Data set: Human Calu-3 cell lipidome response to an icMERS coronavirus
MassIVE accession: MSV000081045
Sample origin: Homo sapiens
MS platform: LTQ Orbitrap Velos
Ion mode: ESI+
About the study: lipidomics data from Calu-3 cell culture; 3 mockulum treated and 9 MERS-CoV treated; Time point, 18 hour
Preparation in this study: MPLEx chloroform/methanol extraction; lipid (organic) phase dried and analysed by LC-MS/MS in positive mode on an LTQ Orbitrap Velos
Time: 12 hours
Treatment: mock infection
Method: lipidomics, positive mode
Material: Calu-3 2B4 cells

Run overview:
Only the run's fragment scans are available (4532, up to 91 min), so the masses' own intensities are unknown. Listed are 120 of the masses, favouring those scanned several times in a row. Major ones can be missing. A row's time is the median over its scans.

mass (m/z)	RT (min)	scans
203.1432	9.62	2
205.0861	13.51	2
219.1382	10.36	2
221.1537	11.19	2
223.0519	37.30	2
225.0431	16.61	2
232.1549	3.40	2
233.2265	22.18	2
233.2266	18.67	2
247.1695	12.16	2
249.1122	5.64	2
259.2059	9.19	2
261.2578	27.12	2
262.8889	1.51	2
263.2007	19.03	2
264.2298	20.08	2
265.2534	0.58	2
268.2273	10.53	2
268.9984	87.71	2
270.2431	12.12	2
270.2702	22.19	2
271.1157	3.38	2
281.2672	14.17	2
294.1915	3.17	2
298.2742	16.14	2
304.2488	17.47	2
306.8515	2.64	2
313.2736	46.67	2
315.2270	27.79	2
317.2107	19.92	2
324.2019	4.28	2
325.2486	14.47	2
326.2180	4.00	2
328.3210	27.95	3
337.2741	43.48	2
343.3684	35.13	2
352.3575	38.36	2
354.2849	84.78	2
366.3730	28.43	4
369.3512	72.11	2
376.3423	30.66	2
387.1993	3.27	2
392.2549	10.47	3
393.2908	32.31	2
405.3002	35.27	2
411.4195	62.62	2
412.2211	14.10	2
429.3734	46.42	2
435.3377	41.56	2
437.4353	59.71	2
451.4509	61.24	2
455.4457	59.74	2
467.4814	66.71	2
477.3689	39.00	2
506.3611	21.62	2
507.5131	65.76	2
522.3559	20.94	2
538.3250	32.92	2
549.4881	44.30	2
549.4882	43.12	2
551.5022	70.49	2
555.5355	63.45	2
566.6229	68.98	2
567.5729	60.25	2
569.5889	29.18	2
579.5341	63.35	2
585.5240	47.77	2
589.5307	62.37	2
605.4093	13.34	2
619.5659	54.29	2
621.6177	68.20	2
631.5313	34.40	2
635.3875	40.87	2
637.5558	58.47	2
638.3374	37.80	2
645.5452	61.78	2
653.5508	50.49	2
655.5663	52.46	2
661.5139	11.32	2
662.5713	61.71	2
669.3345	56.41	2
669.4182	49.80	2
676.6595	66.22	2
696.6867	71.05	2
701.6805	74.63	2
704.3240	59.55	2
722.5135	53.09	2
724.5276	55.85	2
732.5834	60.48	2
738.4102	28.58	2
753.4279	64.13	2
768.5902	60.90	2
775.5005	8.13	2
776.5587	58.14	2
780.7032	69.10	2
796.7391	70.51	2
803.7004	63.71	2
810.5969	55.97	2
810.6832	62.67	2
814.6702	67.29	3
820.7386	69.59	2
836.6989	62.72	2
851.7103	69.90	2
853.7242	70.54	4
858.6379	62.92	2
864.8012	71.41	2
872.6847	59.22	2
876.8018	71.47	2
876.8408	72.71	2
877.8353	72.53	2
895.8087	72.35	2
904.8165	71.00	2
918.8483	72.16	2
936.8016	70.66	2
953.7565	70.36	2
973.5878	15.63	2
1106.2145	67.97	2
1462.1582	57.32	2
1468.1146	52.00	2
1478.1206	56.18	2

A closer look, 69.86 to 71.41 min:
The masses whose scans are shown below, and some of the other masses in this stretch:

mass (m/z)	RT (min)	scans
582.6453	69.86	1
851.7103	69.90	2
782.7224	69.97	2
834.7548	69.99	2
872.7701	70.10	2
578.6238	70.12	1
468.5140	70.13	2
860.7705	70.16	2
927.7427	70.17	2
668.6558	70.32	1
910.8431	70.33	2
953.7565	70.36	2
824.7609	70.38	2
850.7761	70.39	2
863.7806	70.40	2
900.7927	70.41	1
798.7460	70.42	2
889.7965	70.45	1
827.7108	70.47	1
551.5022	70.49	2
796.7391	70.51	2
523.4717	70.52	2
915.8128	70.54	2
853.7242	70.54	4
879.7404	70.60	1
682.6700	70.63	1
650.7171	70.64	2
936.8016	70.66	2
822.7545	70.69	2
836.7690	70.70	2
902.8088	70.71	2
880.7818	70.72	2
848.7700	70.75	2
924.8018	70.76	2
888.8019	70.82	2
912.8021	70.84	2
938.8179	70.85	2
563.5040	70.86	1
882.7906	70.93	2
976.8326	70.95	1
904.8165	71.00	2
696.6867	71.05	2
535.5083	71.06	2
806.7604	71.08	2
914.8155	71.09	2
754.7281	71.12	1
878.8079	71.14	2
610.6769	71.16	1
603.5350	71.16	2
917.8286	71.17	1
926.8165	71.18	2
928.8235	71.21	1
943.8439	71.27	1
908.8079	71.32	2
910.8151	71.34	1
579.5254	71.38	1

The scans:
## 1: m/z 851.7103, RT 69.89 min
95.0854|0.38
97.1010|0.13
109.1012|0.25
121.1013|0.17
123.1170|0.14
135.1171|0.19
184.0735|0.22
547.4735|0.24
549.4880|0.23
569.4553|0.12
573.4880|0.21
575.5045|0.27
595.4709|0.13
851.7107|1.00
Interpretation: Fragments with one fitting formula: 135.1171 C10H15+, 123.1170 C9H15+, 121.1013 C9H13+, 109.1012 C8H13+, 97.1010 C7H13+, 95.0854 C7H11+.

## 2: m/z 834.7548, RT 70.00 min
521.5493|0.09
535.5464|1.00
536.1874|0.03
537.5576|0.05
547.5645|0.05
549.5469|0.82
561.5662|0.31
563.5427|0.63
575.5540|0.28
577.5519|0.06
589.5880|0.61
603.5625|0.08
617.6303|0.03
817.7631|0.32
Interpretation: Tentative composition C52H100NO6+. Estimated probability 0.70.
Fragment ions: 563.5427 C37H71O3+; 535.5464 C36H71O2+

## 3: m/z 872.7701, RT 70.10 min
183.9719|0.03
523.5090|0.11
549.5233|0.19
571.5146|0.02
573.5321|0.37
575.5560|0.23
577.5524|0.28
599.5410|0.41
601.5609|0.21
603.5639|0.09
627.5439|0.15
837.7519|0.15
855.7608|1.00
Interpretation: Tentative composition C55H102NO6+.

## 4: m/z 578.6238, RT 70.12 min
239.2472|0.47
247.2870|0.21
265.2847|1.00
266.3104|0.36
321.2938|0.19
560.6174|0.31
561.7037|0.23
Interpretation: The ion is C39H80NO+. This scan alone may not settle the call.

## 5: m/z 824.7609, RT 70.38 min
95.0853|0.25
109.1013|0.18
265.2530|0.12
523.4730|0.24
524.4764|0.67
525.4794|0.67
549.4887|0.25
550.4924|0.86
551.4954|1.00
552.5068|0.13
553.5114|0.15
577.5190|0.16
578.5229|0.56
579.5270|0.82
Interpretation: Tentative composition C51H100NO6+. The selected precursor is its M+2 isotope peak.

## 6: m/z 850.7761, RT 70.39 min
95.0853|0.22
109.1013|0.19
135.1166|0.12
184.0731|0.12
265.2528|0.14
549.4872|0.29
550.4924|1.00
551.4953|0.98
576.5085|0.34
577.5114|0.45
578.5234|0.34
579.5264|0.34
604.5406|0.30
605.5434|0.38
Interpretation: Tentative composition C53H102NO6+. The selected precursor is its M+2 isotope peak.

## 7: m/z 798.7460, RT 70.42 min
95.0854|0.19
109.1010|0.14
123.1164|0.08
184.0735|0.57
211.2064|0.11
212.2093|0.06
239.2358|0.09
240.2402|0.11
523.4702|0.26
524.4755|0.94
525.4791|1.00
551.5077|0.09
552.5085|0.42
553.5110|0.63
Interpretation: Fragments with one fitting formula: 123.1164 C9H15+, 109.1010 C8H13+, 95.0854 C7H11+.

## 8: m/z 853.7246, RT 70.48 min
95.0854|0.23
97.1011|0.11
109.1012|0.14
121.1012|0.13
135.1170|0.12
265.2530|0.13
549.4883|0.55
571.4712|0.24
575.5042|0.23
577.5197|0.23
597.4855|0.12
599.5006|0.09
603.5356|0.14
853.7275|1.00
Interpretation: Tentative composition C53H98NaO6+.
Fragment ions: 853.7275 C53H98NaO6+ (precursor); 603.5356 C39H71O4+; 599.5006 C37H68NaO4+; 597.4855 C37H66NaO4+; 575.5042 C37H67O4+; 265.2530 C18H33O+; 135.1170 C10H15+; 121.1012 C9H13+; 109.1012 C8H13+; 97.1011 C7H13+; 95.0854 C7H11+

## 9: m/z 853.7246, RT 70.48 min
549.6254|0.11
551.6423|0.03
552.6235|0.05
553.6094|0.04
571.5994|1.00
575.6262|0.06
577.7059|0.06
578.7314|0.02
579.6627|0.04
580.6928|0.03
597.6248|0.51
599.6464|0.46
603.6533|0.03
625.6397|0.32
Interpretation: The ion is C53H98NaO6+. This scan alone may not settle the call.

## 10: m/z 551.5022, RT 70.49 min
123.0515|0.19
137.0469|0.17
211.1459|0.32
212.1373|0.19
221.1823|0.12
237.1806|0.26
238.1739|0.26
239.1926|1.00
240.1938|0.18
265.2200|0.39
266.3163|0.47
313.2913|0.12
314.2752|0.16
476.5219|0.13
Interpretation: Tentative composition C35H67O4+. This scan alone may not settle the call.

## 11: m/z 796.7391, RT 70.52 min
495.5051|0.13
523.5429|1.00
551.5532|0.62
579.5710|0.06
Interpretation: Tentative composition C49H98NO6+. This scan alone may not settle the call.

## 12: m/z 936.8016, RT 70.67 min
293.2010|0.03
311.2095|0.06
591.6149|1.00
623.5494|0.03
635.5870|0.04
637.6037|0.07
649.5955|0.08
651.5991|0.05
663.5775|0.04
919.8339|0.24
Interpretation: Tentative composition C60H106NO6+.

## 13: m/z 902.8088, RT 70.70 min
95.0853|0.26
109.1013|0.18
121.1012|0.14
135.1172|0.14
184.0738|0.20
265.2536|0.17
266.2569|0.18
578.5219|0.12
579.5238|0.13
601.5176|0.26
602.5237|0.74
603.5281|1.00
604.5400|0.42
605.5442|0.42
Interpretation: Fragments with one fitting formula: 135.1172 C10H15+, 121.1012 C9H13+, 109.1013 C8H13+, 95.0853 C7H11+.

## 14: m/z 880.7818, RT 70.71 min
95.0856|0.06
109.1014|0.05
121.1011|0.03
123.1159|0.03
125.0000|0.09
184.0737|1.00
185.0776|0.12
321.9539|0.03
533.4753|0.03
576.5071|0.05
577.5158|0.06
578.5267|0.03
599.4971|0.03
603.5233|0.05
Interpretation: Fragments with one fitting formula: 109.1014 C8H13+, 95.0856 C7H11+.

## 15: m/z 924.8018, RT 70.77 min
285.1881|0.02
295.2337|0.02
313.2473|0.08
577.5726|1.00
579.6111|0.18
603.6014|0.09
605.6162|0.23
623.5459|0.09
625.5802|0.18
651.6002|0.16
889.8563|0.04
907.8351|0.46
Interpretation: Tentative composition C59H106NO6+.
Fragment ions: 625.5802 C42H75NO2+•; 577.5726 C42H73+

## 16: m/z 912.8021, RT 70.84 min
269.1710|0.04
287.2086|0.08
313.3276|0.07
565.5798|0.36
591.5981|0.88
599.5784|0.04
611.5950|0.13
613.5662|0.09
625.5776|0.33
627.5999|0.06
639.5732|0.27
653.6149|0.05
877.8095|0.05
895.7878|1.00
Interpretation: Tentative composition C58H106NO6+. This scan alone may not settle the call. Estimated probability 0.79.
Fragment ions: 639.5732 C43H75O3+; 625.5776 C39H77O5+

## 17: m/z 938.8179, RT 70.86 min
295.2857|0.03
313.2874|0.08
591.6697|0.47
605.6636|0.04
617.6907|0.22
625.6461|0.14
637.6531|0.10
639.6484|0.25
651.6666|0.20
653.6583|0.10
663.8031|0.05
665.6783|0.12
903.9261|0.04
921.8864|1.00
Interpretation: Tentative composition C60H108NO6+.

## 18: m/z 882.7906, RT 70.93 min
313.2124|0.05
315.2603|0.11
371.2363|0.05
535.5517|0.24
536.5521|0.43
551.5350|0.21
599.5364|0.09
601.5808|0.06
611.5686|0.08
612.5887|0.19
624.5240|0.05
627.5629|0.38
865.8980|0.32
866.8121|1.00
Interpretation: Tentative composition C57H104NO5+. This scan alone may not settle the call.

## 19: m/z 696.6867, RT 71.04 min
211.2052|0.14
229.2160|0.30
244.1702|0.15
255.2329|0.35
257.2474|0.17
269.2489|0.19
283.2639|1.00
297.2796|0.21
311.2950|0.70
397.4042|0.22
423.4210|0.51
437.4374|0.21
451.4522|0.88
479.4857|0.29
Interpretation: Tentatively dinonadecan-9-yl hexanedioate, CCCCCCCCCCC(CCCCCCCC)OC(=O)CCCCC(=O)OC(CCCCCCCC)CCCCCCCCCC or a related isomer (C44H86O4, [M+NH4]+). Estimated probability 0.51. Likely class: Fatty Acyls.
Fragment ions: 451.4522 C30H59O2+; 437.4374 C29H57O2+; 423.4210 C28H55O2+; 397.4042 C26H53O2+; 311.2950 C20H39O2+; 297.2796 C19H37O2+; 283.2639 C18H35O2+; 269.2489 C17H33O2+; 257.2474 C16H33O2+; 255.2329 C16H31O2+; 229.2160 C14H29O2+; 211.2052 C14H27O+

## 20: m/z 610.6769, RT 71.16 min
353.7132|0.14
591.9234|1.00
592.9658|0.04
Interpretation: Likely inorganic or metal-containing ion. Estimated probability 0.80.

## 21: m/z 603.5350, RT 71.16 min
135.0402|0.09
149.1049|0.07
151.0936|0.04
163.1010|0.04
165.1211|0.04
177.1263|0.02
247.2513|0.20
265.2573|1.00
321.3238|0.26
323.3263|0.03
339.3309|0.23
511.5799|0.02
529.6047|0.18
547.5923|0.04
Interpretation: Tentative composition C39H71O4+. Much of the strong signal is not assigned to this ion.

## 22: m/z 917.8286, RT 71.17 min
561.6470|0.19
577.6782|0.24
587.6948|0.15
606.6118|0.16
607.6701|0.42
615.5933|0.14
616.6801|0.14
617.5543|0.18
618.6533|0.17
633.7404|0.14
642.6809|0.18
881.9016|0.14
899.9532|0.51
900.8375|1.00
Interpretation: Tentative composition C57H109N2O6+. This scan alone may not settle the call.

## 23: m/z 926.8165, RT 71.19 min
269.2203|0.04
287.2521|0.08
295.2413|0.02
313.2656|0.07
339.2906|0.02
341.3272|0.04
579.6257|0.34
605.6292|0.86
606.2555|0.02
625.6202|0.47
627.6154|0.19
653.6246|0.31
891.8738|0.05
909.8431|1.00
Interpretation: Tentative composition C59H108NO6+.

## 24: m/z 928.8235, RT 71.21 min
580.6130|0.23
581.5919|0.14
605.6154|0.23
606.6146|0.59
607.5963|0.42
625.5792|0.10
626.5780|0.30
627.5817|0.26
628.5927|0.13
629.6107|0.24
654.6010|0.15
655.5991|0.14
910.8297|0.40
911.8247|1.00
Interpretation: The ion is C59H108NO6+. The selected precursor is its M+2 isotope peak.

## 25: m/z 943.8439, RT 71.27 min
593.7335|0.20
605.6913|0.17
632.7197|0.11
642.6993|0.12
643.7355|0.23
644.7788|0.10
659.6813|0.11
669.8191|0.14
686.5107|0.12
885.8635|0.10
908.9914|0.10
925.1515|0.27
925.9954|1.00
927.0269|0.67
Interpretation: Tentative composition C59H111N2O6+. Another ion of the same compound would help confirm this.

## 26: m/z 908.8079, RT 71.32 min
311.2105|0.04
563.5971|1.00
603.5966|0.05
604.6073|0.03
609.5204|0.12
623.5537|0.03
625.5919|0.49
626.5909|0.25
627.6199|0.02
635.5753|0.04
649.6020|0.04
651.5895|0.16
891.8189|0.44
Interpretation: Tentative composition C59H106NO5+. Another ion of the same compound would help confirm this.

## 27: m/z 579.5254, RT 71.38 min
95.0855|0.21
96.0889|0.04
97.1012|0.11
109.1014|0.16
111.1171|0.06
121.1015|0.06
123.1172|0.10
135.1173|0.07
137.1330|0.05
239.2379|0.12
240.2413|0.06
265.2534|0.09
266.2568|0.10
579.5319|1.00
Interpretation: Fragments with one fitting formula: 137.1330 C10H17+, 135.1173 C10H15+, 123.1172 C9H15+, 121.1015 C9H13+, 111.1171 C8H15+, 109.1014 C8H13+, 97.1012 C7H13+, 95.0855 C7H11+. Candidate ion formulas, none certain: C39H67N2O+ 0.27.

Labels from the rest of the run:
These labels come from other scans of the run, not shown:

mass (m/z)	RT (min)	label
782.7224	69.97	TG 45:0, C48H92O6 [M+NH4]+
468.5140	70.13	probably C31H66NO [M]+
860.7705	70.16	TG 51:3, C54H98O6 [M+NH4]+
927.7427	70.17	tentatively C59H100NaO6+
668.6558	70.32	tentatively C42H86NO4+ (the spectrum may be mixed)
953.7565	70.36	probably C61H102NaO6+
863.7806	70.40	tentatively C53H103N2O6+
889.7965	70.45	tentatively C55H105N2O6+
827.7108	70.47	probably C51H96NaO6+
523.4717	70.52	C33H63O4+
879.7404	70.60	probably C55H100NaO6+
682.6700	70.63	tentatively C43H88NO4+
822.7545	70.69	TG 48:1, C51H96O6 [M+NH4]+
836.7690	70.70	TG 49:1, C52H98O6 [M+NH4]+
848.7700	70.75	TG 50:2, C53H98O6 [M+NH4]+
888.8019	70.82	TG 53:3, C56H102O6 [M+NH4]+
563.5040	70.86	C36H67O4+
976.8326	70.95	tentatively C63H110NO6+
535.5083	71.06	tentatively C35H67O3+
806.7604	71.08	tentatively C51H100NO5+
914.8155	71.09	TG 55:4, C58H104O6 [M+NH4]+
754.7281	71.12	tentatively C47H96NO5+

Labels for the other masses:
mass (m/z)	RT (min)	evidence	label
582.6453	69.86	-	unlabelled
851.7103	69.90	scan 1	unlabelled
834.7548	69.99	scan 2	tentatively C52H100NO6+
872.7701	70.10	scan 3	tentatively C55H102NO6+
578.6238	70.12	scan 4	probably C39H80NO+
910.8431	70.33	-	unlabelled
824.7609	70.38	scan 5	perhaps an isotope peak of C51H100NO6+
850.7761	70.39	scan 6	perhaps an isotope peak of C53H102NO6+
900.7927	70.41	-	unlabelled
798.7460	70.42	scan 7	unlabelled
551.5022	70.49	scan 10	tentatively C35H67O4+
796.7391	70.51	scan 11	tentatively C49H98NO6+
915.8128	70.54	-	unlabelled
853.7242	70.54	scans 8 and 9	tentatively C53H98NaO6+
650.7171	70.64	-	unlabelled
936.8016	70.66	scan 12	tentatively C60H106NO6+
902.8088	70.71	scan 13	unlabelled
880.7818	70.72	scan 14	unlabelled
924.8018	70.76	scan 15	tentatively C59H106NO6+
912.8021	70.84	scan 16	tentatively C58H106NO6+
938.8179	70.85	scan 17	tentatively C60H108NO6+
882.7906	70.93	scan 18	tentatively C57H104NO5+
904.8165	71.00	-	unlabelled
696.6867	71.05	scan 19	tentatively dinonadecan-9-yl hexanedioate or an isomer, C44H86O4 [M+NH4]+
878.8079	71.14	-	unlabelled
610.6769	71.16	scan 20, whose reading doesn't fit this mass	unlabelled
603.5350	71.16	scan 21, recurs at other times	tentatively C39H71O4+ (the spectrum may be mixed) (perhaps background, or a peak's tail)
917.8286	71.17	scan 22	tentatively C57H109N2O6+
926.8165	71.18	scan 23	tentatively C59H108NO6+
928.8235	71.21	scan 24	perhaps an isotope peak of C59H108NO6+
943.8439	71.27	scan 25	tentatively C59H111N2O6+
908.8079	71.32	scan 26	tentatively C59H106NO5+
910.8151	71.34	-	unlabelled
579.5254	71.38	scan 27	unlabelled